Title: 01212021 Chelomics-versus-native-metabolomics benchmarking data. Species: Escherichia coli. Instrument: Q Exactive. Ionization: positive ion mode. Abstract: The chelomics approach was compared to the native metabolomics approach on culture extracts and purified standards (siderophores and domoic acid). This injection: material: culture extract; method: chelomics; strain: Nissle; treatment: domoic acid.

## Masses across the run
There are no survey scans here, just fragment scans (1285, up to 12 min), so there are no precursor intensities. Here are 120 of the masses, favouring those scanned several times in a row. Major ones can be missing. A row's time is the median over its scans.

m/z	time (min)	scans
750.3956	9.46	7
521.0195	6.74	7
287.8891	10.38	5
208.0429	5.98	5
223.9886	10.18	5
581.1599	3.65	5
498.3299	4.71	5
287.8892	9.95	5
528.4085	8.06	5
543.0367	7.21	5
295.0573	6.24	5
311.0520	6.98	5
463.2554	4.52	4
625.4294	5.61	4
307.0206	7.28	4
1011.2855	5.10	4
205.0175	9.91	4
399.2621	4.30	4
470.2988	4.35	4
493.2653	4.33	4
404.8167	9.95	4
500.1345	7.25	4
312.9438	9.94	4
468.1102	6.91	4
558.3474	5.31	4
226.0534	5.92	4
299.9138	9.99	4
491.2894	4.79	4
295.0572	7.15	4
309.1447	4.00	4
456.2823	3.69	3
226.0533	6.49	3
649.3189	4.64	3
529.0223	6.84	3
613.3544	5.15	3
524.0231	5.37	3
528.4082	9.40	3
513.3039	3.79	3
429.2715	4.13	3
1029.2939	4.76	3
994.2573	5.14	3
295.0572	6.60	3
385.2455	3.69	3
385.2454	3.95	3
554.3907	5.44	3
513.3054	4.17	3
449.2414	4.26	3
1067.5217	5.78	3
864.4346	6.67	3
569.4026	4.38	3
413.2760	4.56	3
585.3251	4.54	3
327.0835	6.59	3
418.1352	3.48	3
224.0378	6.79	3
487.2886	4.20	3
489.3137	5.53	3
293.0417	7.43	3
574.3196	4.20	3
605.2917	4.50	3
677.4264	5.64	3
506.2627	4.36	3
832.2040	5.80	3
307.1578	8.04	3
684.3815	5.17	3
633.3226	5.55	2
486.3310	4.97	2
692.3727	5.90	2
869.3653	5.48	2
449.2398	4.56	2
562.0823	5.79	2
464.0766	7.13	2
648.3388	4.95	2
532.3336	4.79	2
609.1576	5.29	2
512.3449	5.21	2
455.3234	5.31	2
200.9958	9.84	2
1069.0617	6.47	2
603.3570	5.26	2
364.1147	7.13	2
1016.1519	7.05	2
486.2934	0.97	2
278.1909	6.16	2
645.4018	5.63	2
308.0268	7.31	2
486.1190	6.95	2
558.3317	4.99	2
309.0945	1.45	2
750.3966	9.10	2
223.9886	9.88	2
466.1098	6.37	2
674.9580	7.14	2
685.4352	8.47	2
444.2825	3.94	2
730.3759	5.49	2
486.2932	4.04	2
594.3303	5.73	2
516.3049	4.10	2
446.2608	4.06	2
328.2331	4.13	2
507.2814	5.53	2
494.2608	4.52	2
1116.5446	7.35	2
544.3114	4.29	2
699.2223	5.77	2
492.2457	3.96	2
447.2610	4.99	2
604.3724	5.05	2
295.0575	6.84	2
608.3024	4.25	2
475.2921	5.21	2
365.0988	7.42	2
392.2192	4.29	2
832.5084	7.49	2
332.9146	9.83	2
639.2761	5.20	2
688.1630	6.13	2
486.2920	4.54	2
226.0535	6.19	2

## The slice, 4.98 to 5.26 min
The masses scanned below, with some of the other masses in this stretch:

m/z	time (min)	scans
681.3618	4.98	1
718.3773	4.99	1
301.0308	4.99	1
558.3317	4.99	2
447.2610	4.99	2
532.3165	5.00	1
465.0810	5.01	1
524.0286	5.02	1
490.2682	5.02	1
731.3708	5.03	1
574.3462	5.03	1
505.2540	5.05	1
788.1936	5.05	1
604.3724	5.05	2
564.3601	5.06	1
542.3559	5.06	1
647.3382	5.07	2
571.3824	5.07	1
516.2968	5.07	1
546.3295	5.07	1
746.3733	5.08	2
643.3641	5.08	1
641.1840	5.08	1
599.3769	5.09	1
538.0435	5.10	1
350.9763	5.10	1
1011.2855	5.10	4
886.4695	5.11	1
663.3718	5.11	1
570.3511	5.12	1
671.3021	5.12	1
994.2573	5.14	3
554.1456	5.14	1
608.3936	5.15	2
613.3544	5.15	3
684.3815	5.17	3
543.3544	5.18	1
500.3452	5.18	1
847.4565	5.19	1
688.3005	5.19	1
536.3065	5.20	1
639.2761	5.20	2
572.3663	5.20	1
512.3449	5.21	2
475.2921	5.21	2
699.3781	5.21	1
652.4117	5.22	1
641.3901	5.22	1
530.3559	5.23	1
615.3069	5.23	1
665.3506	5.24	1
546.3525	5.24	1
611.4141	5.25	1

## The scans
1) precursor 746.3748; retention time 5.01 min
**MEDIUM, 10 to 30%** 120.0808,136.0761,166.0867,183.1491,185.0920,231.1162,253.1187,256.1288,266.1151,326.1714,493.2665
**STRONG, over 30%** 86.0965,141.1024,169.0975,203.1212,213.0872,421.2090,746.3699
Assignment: Best ion formula, uncertain: C35H52N7O11+. (p = 0.56).
Peak formulas, by exact mass:
  746.3699 C35H52N7O11+ precursor
  256.1288 C11H18N3O4+
  231.1162 C18H15+
  213.0872 C9H13N2O4+
  185.0920 C8H13N2O3+
  183.1491 C10H19N2O+
  169.0975 C8H13N2O2+
  166.0867 C9H12NO2+
  141.1024 C7H13N2O+
  136.0761 C8H10NO+
  120.0808 C8H10N+
  86.0965 C5H12N+

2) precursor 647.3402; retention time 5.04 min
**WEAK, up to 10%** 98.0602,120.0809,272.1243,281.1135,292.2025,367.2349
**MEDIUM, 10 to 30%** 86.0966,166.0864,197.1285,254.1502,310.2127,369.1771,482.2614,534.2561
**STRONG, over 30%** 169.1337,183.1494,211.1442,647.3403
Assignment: Ion C31H47N6O9+, likely [M+H]+ of C31H46N6O9; structure open. (p = 0.82).
Peak formulas, by exact mass:
  647.3403 C31H47N6O9+ precursor
  534.2561 C25H36N5O8+
  482.2614 C22H36N5O7+
  369.1771 C16H25N4O6+
  310.2127 C16H28N3O3+
  292.2025 C16H26N3O2+
  272.1243 C11H18N3O5+
  254.1502 C12H20N3O3+
  211.1442 C11H19N2O2+
  197.1285 C10H17N2O2+
  183.1494 C10H19N2O+
  169.1337 C9H17N2O+
  166.0864 C9H12NO2+
  120.0809 C8H10N+
  98.0602 C5H8NO+
  86.0966 C5H12N+

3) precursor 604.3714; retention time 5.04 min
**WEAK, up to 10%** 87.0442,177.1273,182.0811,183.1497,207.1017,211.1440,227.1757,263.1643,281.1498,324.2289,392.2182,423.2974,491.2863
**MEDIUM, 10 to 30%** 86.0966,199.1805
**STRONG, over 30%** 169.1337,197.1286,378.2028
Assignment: Ion C31H50N5O7+, likely [M+H]+ of C31H49N5O7; structure open. (p = 0.98). Class: Polypeptides.
Peak formulas, by exact mass:
  378.2028 C19H28N3O5+
  281.1498 C14H21N2O4+
  263.1643 C16H23O3+
  227.1757 C12H23N2O2+
  199.1805 C11H23N2O+
  197.1286 C10H17N2O2+
  182.0811 C9H12NO3+
  177.1273 C12H17O+
  169.1337 C9H17N2O+
  86.0966 C5H12N+

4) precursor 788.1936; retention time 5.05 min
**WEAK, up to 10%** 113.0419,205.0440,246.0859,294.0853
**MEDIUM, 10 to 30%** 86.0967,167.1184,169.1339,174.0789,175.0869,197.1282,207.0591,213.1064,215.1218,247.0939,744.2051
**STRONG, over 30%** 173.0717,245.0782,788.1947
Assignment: Losses from the precursor: CO2 to 744.2051. Small ions: 169.1339 C9H17N2O+, 167.1184 C9H15N2O+, 86.0967 C5H12N+. Often a marker: 86.0967 (leucine or isoleucine immonium); isomers are possible. No confident formula. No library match.

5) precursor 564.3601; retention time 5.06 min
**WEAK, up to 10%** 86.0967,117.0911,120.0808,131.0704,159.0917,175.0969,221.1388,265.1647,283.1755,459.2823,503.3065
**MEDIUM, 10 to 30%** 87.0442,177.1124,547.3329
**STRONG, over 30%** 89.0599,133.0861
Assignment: [M+NH4]+, C24H50O13, OCCOCCOCCOCCOCCOCCOCCOCCOCCOCCOCCOCCO, dodecaethylene glycol [level 2]. (Organic oxygen compounds / Organooxygen compounds).
Peak formulas, by exact mass:
  547.3329 C24H51O13+ (NH3 lost)
  503.3065 C22H47O12+ (C2H7NO lost)
  265.1647 C12H25O6+
  221.1388 C10H21O5+
  177.1124 C8H17O4+
  175.0969 C8H15O4+
  133.0861 C6H13O3+
  131.0704 C6H11O3+
  117.0911 C6H13O2+
  89.0599 C4H9O2+
  87.0442 C4H7O2+

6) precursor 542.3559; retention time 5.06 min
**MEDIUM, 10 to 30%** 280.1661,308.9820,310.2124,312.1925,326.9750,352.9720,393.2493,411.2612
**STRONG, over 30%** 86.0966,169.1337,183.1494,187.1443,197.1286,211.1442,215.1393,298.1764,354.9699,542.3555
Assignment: Ion C26H48N5O7+, likely [M+H]+ of C26H47N5O7; structure open. (p = 0.92).
Peak formulas, by exact mass:
  542.3555 C26H48N5O7+ precursor
  411.2612 C20H35N4O5+
  393.2493 C20H33N4O4+
  312.1925 C15H26N3O4+
  310.2124 C16H28N3O3+
  298.1764 C14H24N3O4+
  280.1661 C14H22N3O3+
  215.1393 C10H19N2O3+
  211.1442 C11H19N2O2+
  197.1286 C10H17N2O2+
  187.1443 C9H19N2O2+
  183.1494 C10H19N2O+
  169.1337 C9H17N2O+
  86.0966 C5H12N+

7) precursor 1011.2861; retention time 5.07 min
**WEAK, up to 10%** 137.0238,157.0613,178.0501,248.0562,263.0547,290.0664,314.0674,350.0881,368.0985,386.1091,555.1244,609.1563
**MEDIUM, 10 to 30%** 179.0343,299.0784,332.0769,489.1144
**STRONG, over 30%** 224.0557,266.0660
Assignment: Tentatively diglucosyl-enterobactin, O=C(NC1COC(=O)C(NC(=O)c2cc(C3OC(CO)C(O)C(O)C3O)cc(O)c2O)COC(=O)C(NC(=O)c2cc(C3OC(CO)C(O)C(O)C3O)cc(O)c2O)COC1=O)c1cccc(O)c1O (C42H47N3O25, [M+NH4]+). (p = 0.51).
Peak formulas, by exact mass:
  386.1091 C16H20NO10+
  368.0985 C16H18NO9+
  332.0769 C16H14NO7+
  314.0674 C16H12NO6+
  299.0784 C14H11N4O4+
  290.0664 C14H12NO6+
  266.0660 C12H12NO6+
  263.0547 C13H11O6+
  248.0562 C12H10NO5+
  224.0557 C10H10NO5+
  179.0343 C9H7O4+
  178.0501 C9H8NO3+
  157.0613 C6H9N2O3+
  137.0238 C7H5O3+
Chance of each structure for C42H47N3O25 [M+NH4]+:
  diglucosyl-enterobactin, O=C(NC1COC(=O)C(NC(=O)c2cc(C3OC(CO)C(O)C(O)C3O)cc(O)c2O)COC(=O)C(NC(=O)c2cc(C3OC(CO)C(O)C(O)C3O)cc(O)c2O)COC1=O)c1cccc(O)c1O 0.51
  other 0.49

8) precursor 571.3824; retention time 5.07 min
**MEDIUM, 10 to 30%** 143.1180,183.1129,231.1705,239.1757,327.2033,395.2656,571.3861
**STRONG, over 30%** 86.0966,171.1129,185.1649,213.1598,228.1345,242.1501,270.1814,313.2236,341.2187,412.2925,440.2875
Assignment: Ion C27H51N6O7+, likely [M+H]+ of C27H50N6O7; structure open. (p = 0.99). Class: Carboxylic acids and derivatives.
Peak formulas, by exact mass:
  571.3861 C27H51N6O7+ precursor
  440.2875 C21H38N5O5+
  412.2925 C20H38N5O4+
  395.2656 C20H35N4O4+
  341.2187 C16H29N4O4+
  327.2033 C15H27N4O4+
  313.2236 C15H29N4O3+
  270.1814 C13H24N3O3+
  242.1501 C11H20N3O3+
  239.1757 C13H23N2O2+
  231.1705 C11H23N2O3+
  228.1345 C10H18N3O3+
  213.1598 C11H21N2O2+
  185.1649 C10H21N2O+
  183.1129 C9H15N2O2+
  171.1129 C8H15N2O2+
  143.1180 C7H15N2O+
  86.0966 C5H12N+

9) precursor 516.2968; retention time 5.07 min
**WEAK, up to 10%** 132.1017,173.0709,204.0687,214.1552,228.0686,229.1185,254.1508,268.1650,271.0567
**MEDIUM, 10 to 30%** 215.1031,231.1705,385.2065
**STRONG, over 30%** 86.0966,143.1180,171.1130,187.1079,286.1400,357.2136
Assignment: Small ions: 143.1180 C7H15N2O+, 86.0966 C5H12N+. Often a marker: 86.0966 (leucine or isoleucine immonium); isomers are possible. No confident formula. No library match.

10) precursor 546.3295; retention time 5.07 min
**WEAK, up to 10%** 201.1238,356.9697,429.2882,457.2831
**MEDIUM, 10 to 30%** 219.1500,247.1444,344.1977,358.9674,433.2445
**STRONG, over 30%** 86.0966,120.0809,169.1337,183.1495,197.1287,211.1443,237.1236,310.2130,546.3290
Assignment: Ion C28H44N5O6+, likely [M+H]+ of C28H43N5O6; structure open. (p = 0.99). Class: Polypeptides.
Peak formulas, by exact mass:
  546.3290 C28H44N5O6+ precursor
  433.2445 C22H33N4O5+
  344.1977 C19H26N3O3+
  310.2130 C16H28N3O3+
  247.1444 C14H19N2O2+
  237.1236 C12H17N2O3+
  219.1500 C13H19N2O+
  211.1443 C11H19N2O2+
  201.1238 C9H17N2O3+
  197.1287 C10H17N2O2+
  183.1495 C10H19N2O+
  169.1337 C9H17N2O+
  120.0809 C8H10N+
  86.0966 C5H12N+

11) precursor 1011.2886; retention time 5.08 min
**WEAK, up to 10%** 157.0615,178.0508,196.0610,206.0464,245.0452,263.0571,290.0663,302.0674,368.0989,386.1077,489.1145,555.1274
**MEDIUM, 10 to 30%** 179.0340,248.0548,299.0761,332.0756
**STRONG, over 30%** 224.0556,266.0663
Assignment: Tentatively diglucosyl-enterobactin, O=C(NC1COC(=O)C(NC(=O)c2cc(C3OC(CO)C(O)C(O)C3O)cc(O)c2O)COC(=O)C(NC(=O)c2cc(C3OC(CO)C(O)C(O)C3O)cc(O)c2O)COC1=O)c1cccc(O)c1O (C42H47N3O25, [M+NH4]+). (p = 0.51).
Peak formulas, by exact mass:
  386.1077 C16H20NO10+
  368.0989 C16H18NO9+
  302.0674 C15H12NO6+
  299.0761 C13H15O8+
  290.0663 C14H12NO6+
  266.0663 C12H12NO6+
  248.0548 C12H10NO5+
  224.0556 C10H10NO5+
  196.0610 C9H10NO4+
  179.0340 C9H7O4+
  178.0508 C9H8NO3+
  157.0615 C6H9N2O3+
Chance of each structure for C42H47N3O25 [M+NH4]+:
  diglucosyl-enterobactin, O=C(NC1COC(=O)C(NC(=O)c2cc(C3OC(CO)C(O)C(O)C3O)cc(O)c2O)COC(=O)C(NC(=O)c2cc(C3OC(CO)C(O)C(O)C3O)cc(O)c2O)COC1=O)c1cccc(O)c1O 0.51
  other 0.49

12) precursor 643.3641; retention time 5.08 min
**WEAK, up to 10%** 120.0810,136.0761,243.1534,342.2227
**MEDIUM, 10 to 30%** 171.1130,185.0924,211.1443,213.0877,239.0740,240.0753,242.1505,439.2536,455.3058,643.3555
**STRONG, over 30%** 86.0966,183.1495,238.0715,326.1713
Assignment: Ion C29H51N6O10+, likely [M+H]+ of C29H50N6O10; structure open. (p = 0.79).
Peak formulas, by exact mass:
  455.3058 C19H43N4O8+
  326.1713 C15H24N3O5+
  242.1505 C11H20N3O3+
  211.1443 C11H19N2O2+
  185.0924 C8H13N2O3+
  183.1495 C10H19N2O+
  171.1130 C8H15N2O2+
  136.0761 C8H10NO+
  120.0810 C8H10N+
  86.0966 C5H12N+

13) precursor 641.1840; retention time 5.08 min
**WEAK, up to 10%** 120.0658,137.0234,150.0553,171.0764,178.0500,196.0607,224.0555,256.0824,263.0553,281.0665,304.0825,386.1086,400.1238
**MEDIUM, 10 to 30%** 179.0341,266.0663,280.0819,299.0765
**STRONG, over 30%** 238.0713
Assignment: Small ions: 171.0764 C7H11N2O3+. Candidate ion formulas, none certain: C27H33N2O16+ 0.16. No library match.

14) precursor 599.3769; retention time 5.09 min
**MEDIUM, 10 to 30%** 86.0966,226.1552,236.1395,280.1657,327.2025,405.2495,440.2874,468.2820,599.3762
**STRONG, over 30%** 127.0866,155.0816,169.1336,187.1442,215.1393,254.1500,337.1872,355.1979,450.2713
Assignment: Ion C28H51N6O8+, likely [M+H]+ of C28H50N6O8; structure open. (p = 0.97). Class: Polypeptides.
Peak formulas, by exact mass:
  599.3762 C28H51N6O8+ precursor
  468.2820 C22H38N5O6+
  450.2713 C22H36N5O5+
  440.2874 C21H38N5O5+
  355.1979 C16H27N4O5+
  280.1657 C14H22N3O3+
  254.1500 C12H20N3O3+
  236.1395 C12H18N3O2+
  226.1552 C11H20N3O2+
  215.1393 C10H19N2O3+
  187.1442 C9H19N2O2+
  169.1336 C9H17N2O+
  155.0816 C7H11N2O2+
  127.0866 C6H11N2O+
  86.0966 C5H12N+

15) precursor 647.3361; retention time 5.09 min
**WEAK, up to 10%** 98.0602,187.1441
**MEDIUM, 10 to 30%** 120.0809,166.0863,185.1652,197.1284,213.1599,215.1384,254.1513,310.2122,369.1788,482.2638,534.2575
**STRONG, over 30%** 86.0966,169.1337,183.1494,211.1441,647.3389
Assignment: Ion C31H47N6O9+, likely [M+H]+ of C31H46N6O9; structure open. (p = 0.81).
Peak formulas, by exact mass:
  647.3389 C31H47N6O9+ precursor
  534.2575 C25H36N5O8+
  310.2122 C16H28N3O3+
  215.1384 C10H19N2O3+
  213.1599 C11H21N2O2+
  211.1441 C11H19N2O2+
  197.1284 C10H17N2O2+
  187.1441 C9H19N2O2+
  185.1652 C10H21N2O+
  183.1494 C10H19N2O+
  169.1337 C9H17N2O+
  166.0863 C9H12NO2+
  120.0809 C8H10N+
  98.0602 C5H8NO+
  86.0966 C5H12N+

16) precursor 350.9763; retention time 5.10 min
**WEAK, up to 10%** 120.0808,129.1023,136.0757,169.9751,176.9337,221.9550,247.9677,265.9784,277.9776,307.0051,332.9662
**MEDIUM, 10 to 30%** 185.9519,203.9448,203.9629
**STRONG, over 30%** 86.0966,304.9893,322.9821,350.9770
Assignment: Losses from the precursor: CO to 322.9821. Small ions: 120.0808 C8H10N+, 86.0966 C5H12N+. Often a marker: 86.0966 (leucine or isoleucine immonium); isomers are possible. No confident formula. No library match.

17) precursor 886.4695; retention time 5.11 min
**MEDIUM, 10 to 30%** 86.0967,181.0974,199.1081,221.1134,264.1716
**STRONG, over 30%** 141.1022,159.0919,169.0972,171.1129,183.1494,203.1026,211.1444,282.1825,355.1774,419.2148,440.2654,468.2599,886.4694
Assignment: Ion C42H64N9O12+, likely [M+H]+ of C42H63N9O12; structure open. (p = 0.74).
Peak formulas, by exact mass:
  886.4694 C42H64N9O12+ precursor
  282.1825 C14H24N3O3+
  264.1716 C14H22N3O2+
  221.1134 C8H17N2O5+
  211.1444 C11H19N2O2+
  203.1026 C8H15N2O4+
  199.1081 C9H15N2O3+
  183.1494 C10H19N2O+
  181.0974 C9H13N2O2+
  171.1129 C8H15N2O2+
  169.0972 C8H13N2O2+
  159.0919 C10H11N2+
  141.1022 C7H13N2O+
  86.0967 C5H12N+

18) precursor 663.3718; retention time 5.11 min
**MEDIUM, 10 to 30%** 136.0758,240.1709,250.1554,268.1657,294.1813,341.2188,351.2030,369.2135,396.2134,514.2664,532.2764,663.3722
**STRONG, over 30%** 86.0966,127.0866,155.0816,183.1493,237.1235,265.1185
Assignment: Ion C32H51N6O9+, likely [M+H]+ of C32H50N6O9; structure open. (p = 0.96). Class: Polypeptides.
Peak formulas, by exact mass:
  663.3722 C32H51N6O9+ precursor
  532.2764 C26H38N5O7+
  514.2664 C26H36N5O6+
  396.2134 C19H30N3O6+
  294.1813 C15H24N3O3+
  268.1657 C13H22N3O3+
  265.1185 C13H17N2O4+
  250.1554 C13H20N3O2+
  240.1709 C12H22N3O2+
  237.1235 C12H17N2O3+
  183.1493 C10H19N2O+
  155.0816 C7H11N2O2+
  136.0758 C8H10NO+
  127.0866 C6H11N2O+
  86.0966 C5H12N+

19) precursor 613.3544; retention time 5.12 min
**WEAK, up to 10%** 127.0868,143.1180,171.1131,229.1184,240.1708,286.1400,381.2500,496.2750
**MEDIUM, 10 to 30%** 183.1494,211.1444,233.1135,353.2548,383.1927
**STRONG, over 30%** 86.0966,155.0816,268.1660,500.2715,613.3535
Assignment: Ion C28H49N6O9+, likely [M+H]+ of C28H48N6O9; structure open. (p = 0.82).
Peak formulas, by exact mass:
  613.3535 C28H49N6O9+ precursor
  500.2715 C22H38N5O8+
  496.2750 C23H38N5O7+
  383.1927 C17H27N4O6+
  286.1400 C12H20N3O5+
  268.1660 C13H22N3O3+
  240.1708 C12H22N3O2+
  233.1135 C9H17N2O5+
  229.1184 C10H17N2O4+
  211.1444 C11H19N2O2+
  183.1494 C10H19N2O+
  171.1131 C8H15N2O2+
  155.0816 C7H11N2O2+
  143.1180 C7H15N2O+
  127.0868 C6H11N2O+
  86.0966 C5H12N+

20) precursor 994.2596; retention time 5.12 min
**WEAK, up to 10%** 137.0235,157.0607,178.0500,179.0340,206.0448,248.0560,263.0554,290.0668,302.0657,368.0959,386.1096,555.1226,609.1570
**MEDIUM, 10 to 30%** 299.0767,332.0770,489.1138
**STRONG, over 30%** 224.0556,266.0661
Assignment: Appears at about the same time as scan 7, and the two masses fit one molecule, C42H47N3O25, as [M+NH4]+ there and [M+H]+ here. [M+H]+ of C42H47N3O25; a weak lead is diglucosyl-enterobactin, O=C(NC1COC(=O)C(NC(=O)c2cc(C3OC(CO)C(O)C(O)C3O)cc(O)c2O)COC(=O)C(NC(=O)c2cc(C3OC(CO)C(O)C(O)C3O)cc(O)c2O)COC1=O)c1cccc(O)c1O or something close to it. (p = 0.51).
Peak formulas, by exact mass:
  609.1570 C26H29N2O15+
  386.1096 C16H20NO10+
  332.0770 C16H14NO7+
  302.0657 C15H12NO6+
  299.0767 C13H15O8+
  290.0668 C14H12NO6+
  266.0661 C12H12NO6+
  263.0554 C13H11O6+
  248.0560 C12H10NO5+
  224.0556 C10H10NO5+
  206.0448 C10H8NO4+
  179.0340 C9H7O4+
  178.0500 C9H8NO3+
  157.0607 C6H9N2O3+
  137.0235 C7H5O3+
Chance of each structure for C42H47N3O25 [M+H]+:
  diglucosyl-enterobactin, O=C(NC1COC(=O)C(NC(=O)c2cc(C3OC(CO)C(O)C(O)C3O)cc(O)c2O)COC(=O)C(NC(=O)c2cc(C3OC(CO)C(O)C(O)C3O)cc(O)c2O)COC1=O)c1cccc(O)c1O 0.21
  other 0.79

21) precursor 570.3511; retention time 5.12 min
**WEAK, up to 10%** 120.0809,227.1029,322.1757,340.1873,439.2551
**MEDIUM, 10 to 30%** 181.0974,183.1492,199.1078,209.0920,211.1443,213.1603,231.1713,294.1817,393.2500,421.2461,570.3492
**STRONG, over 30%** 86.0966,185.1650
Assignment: Small ions: 120.0809 C8H10N+, 86.0966 C5H12N+. Often a marker: 86.0966 (leucine or isoleucine immonium); isomers are possible. No confident formula. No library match.

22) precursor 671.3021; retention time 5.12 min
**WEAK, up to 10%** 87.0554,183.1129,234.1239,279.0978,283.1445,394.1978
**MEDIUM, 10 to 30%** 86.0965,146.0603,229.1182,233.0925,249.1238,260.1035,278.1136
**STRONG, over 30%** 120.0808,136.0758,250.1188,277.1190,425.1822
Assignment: Ion C32H43N6O10+, likely [M+H]+ of C32H42N6O10; structure open. (p = 0.85).
Peak formulas, by exact mass:
  394.1978 C19H28N3O6+
  283.1445 C17H19N2O2+
  278.1136 C13H16N3O4+
  260.1035 C13H14N3O3+
  250.1188 C12H16N3O3+
  249.1238 C13H17N2O3+
  234.1239 C12H16N3O2+
  233.0925 C12H13N2O3+
  229.1182 C10H17N2O4+
  183.1129 C9H15N2O2+
  146.0603 C9H8NO+
  136.0758 C8H10NO+
  120.0808 C8H10N+
  87.0554 C3H7N2O+
  86.0965 C5H12N+
Chance of each structure for C32H42N6O10 [M+H]+:
  CC(C)C(NC(=O)C(CCC(=O)O)NC(=O)C(Cc1ccccc1)NC(=O)C(Cc1ccc(O)cc1)NC(=O)C(N)CC(N)=O)C(=O)O (in silico) 0.17
  other 0.83

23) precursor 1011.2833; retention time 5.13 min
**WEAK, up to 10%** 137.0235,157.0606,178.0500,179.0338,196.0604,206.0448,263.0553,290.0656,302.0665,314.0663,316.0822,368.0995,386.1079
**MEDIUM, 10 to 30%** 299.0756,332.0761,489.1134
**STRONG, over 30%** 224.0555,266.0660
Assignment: Tentatively diglucosyl-enterobactin, O=C(NC1COC(=O)C(NC(=O)c2cc(C3OC(CO)C(O)C(O)C3O)cc(O)c2O)COC(=O)C(NC(=O)c2cc(C3OC(CO)C(O)C(O)C3O)cc(O)c2O)COC1=O)c1cccc(O)c1O (C42H47N3O25, [M+NH4]+). (p = 0.51).
Peak formulas, by exact mass:
  386.1079 C16H20NO10+
  368.0995 C16H18NO9+
  332.0761 C16H14NO7+
  316.0822 C16H14NO6+
  314.0663 C16H12NO6+
  302.0665 C15H12NO6+
  299.0756 C13H15O8+
  290.0656 C14H12NO6+
  266.0660 C12H12NO6+
  224.0555 C10H10NO5+
  206.0448 C10H8NO4+
  196.0604 C9H10NO4+
  179.0338 C9H7O4+
  178.0500 C9H8NO3+
  157.0606 C6H9N2O3+
  137.0235 C7H5O3+
Chance of each structure for C42H47N3O25 [M+NH4]+:
  diglucosyl-enterobactin, O=C(NC1COC(=O)C(NC(=O)c2cc(C3OC(CO)C(O)C(O)C3O)cc(O)c2O)COC(=O)C(NC(=O)c2cc(C3OC(CO)C(O)C(O)C3O)cc(O)c2O)COC1=O)c1cccc(O)c1O 0.51
  other 0.49

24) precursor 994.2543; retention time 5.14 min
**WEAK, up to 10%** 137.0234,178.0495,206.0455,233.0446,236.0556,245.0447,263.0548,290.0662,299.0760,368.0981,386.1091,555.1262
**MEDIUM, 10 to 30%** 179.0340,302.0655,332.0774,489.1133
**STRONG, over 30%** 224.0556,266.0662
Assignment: Appears at about the same time as scan 7, and the two masses fit one molecule, C42H47N3O25, as [M+NH4]+ there and [M+H]+ here. [M+H]+ of C42H47N3O25; a weak lead is diglucosyl-enterobactin, O=C(NC1COC(=O)C(NC(=O)c2cc(C3OC(CO)C(O)C(O)C3O)cc(O)c2O)COC(=O)C(NC(=O)c2cc(C3OC(CO)C(O)C(O)C3O)cc(O)c2O)COC1=O)c1cccc(O)c1O or something close to it. (p = 0.51).
Peak formulas, by exact mass:
  555.1262 C26H23N2O12+
  386.1091 C16H20NO10+
  368.0981 C16H18NO9+
  332.0774 C16H14NO7+
  302.0655 C15H12NO6+
  299.0760 C13H15O8+
  290.0662 C14H12NO6+
  266.0662 C12H12NO6+
  263.0548 C13H11O6+
  245.0447 C13H9O5+
  236.0556 C11H10NO5+
  233.0446 C12H9O5+
  224.0556 C10H10NO5+
  206.0455 C10H8NO4+
  179.0340 C9H7O4+
  178.0495 C9H8NO3+
  137.0234 C7H5O3+
Chance of each structure for C42H47N3O25 [M+H]+:
  diglucosyl-enterobactin, O=C(NC1COC(=O)C(NC(=O)c2cc(C3OC(CO)C(O)C(O)C3O)cc(O)c2O)COC(=O)C(NC(=O)c2cc(C3OC(CO)C(O)C(O)C3O)cc(O)c2O)COC1=O)c1cccc(O)c1O 0.21
  other 0.79

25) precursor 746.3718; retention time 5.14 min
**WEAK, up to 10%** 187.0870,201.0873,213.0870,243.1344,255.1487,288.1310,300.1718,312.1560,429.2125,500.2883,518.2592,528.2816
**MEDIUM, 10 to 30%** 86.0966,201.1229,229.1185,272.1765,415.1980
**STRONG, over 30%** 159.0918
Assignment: Small ions: 159.0918 C10H11N2+, 86.0966 C5H12N+. Often a marker: 159.0918 (tryptophan immonium); isomers are possible. Candidate ion formulas, none certain: C34H56N3O15+ 0.11. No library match.

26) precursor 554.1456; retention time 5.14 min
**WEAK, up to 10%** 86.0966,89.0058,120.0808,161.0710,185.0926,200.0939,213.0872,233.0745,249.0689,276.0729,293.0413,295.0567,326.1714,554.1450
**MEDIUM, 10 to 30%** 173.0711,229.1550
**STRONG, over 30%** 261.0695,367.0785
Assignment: Small ions: 86.0966 C5H12N+. Candidate ion formulas, none certain: C23H28N3O11S+ 0.10. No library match.

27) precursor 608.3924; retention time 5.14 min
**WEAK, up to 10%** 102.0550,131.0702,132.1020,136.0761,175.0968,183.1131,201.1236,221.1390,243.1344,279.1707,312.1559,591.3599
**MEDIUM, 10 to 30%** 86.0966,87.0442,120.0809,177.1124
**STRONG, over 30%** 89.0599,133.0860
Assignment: Small ions: 133.0860 C6H13O3+, 120.0809 C8H10N+, 89.0599 C4H9O2+, 87.0442 C4H7O2+, 86.0966 C5H12N+. Often a marker: 133.0860 (polyethylene glycol unit), 89.0599 (polyethylene glycol unit); isomers are possible. Candidate ion formulas, none certain: C32H54N3O8+ 0.10. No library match.

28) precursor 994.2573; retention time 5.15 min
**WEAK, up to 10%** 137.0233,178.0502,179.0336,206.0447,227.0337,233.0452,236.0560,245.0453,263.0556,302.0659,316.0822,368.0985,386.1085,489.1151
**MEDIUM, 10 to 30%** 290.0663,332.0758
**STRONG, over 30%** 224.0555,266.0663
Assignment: Elutes with scan 7, and the two masses fit one molecule, C42H47N3O25, as [M+NH4]+ there and [M+H]+ here. [M+H]+ of C42H47N3O25; a weak lead is diglucosyl-enterobactin, O=C(NC1COC(=O)C(NC(=O)c2cc(C3OC(CO)C(O)C(O)C3O)cc(O)c2O)COC(=O)C(NC(=O)c2cc(C3OC(CO)C(O)C(O)C3O)cc(O)c2O)COC1=O)c1cccc(O)c1O or something close to it. (p = 0.51).
Peak formulas, by exact mass:
  386.1085 C16H20NO10+
  368.0985 C16H18NO9+
  332.0758 C16H14NO7+
  316.0822 C16H14NO6+
  302.0659 C15H12NO6+
  290.0663 C14H12NO6+
  266.0663 C12H12NO6+
  263.0556 C13H11O6+
  245.0453 C13H9O5+
  236.0560 C11H10NO5+
  233.0452 C12H9O5+
  227.0337 C13H7O4+
  224.0555 C10H10NO5+
  206.0447 C10H8NO4+
  179.0336 C9H7O4+
  178.0502 C9H8NO3+
  137.0233 C7H5O3+
Chance of each structure for C42H47N3O25 [M+H]+:
  diglucosyl-enterobactin, O=C(NC1COC(=O)C(NC(=O)c2cc(C3OC(CO)C(O)C(O)C3O)cc(O)c2O)COC(=O)C(NC(=O)c2cc(C3OC(CO)C(O)C(O)C3O)cc(O)c2O)COC1=O)c1cccc(O)c1O 0.21
  other 0.79

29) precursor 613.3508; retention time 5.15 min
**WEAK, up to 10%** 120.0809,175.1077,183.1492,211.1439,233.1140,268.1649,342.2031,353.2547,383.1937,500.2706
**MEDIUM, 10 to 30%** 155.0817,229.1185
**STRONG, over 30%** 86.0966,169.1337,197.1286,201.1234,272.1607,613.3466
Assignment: Small ions: 155.0817 C7H11N2O2+, 120.0809 C8H10N+, 86.0966 C5H12N+. Often a marker: 86.0966 (leucine or isoleucine immonium); isomers are possible. No confident formula. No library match.

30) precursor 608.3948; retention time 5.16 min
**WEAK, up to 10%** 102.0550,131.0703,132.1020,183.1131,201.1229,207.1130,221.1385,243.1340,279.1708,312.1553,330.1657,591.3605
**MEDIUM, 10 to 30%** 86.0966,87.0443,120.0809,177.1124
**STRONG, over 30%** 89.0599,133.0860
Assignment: Small ions: 133.0860 C6H13O3+, 120.0809 C8H10N+, 102.0550 C4H8NO2+, 89.0599 C4H9O2+, 87.0443 C4H7O2+, 86.0966 C5H12N+. Often a marker: 133.0860 (polyethylene glycol unit), 120.0809 (phenylalanine immonium), 89.0599 (polyethylene glycol unit); isomers are possible. No confident formula. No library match.

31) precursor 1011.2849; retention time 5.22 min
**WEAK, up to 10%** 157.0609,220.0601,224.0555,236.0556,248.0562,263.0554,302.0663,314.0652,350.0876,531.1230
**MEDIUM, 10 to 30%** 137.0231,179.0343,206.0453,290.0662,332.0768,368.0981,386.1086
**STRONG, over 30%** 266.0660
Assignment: Ion C42H51N4O25+, likely [M+NH4]+ of C42H47N3O25; structure open. This scan alone may not settle the call. (p = 0.83).
Peak formulas, by exact mass:
  386.1086 C16H20NO10+
  368.0981 C16H18NO9+
  350.0876 C16H16NO8+
  332.0768 C16H14NO7+
  302.0663 C15H12NO6+
  290.0662 C14H12NO6+
  266.0660 C12H12NO6+
  248.0562 C12H10NO5+
  236.0556 C11H10NO5+
  224.0555 C10H10NO5+
  220.0601 C11H10NO4+
  206.0453 C10H8NO4+
  179.0343 C9H7O4+
  157.0609 C6H9N2O3+
  137.0231 C7H5O3+
Chance of each structure for C42H47N3O25 [M+NH4]+:
  diglucosyl-enterobactin, O=C(NC1COC(=O)C(NC(=O)c2cc(C3OC(CO)C(O)C(O)C3O)cc(O)c2O)COC(=O)C(NC(=O)c2cc(C3OC(CO)C(O)C(O)C3O)cc(O)c2O)COC1=O)c1cccc(O)c1O 0.41
  other 0.59

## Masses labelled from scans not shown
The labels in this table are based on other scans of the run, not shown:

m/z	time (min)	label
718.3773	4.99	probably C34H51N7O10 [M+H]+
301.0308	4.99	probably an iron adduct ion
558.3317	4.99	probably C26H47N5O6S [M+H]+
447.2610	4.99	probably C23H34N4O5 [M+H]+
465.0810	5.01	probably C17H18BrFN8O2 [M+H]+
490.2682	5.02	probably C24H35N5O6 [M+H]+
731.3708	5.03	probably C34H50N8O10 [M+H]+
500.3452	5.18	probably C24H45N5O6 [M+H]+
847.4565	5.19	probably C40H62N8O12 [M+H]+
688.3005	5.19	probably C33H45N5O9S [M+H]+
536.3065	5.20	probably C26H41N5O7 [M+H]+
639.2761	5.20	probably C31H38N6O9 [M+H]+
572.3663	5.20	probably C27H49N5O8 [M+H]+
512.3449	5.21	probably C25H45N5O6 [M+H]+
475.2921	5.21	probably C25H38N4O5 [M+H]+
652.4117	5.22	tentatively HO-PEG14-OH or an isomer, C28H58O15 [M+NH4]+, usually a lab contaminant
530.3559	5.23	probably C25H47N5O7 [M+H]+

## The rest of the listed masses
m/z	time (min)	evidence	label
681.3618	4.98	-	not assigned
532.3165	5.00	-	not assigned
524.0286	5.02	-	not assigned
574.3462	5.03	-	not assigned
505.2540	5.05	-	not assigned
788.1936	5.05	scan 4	not assigned
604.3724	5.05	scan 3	probably C31H49N5O7 [M+H]+
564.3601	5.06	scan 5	putatively dodecaethylene glycol, C24H50O13 [M+NH4]+, usually a lab contaminant
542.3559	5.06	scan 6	probably C26H47N5O7 [M+H]+
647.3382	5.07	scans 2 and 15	probably C31H46N6O9 [M+H]+
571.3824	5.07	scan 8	probably C27H50N6O7 [M+H]+
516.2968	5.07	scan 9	not assigned
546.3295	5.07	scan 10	probably C28H43N5O6 [M+H]+
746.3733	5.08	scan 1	tentatively C35H52N7O11+
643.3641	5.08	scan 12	probably C29H50N6O10 [M+H]+
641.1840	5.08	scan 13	not assigned
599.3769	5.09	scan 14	probably C28H50N6O8 [M+H]+
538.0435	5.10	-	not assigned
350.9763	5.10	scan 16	not assigned
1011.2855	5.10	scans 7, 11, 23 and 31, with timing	probably [M+NH4]+ of the molecule that gives 994.2573 (tentatively diglucosyl-enterobactin or an isomer)
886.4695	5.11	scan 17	probably C42H63N9O12 [M+H]+
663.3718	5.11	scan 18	probably C32H50N6O9 [M+H]+
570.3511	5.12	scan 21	not assigned
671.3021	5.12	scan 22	probably C32H42N6O10 [M+H]+
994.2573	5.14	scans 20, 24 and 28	tentatively diglucosyl-enterobactin or an isomer, C42H47N3O25 [M+H]+
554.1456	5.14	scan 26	not assigned
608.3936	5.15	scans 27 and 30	not assigned
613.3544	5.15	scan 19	probably C28H48N6O9 [M+H]+
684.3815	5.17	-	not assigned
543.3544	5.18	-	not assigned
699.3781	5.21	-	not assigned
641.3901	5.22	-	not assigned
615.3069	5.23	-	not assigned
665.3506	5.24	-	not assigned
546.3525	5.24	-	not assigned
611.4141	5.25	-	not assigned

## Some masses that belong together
- At 5.14 min, 2 masses probably come from one molecule, tentatively diglucosyl-enterobactin or an isomer (C42H47N3O25): 994.2573 [M+H]+ and 1011.2855 [M+NH4]+.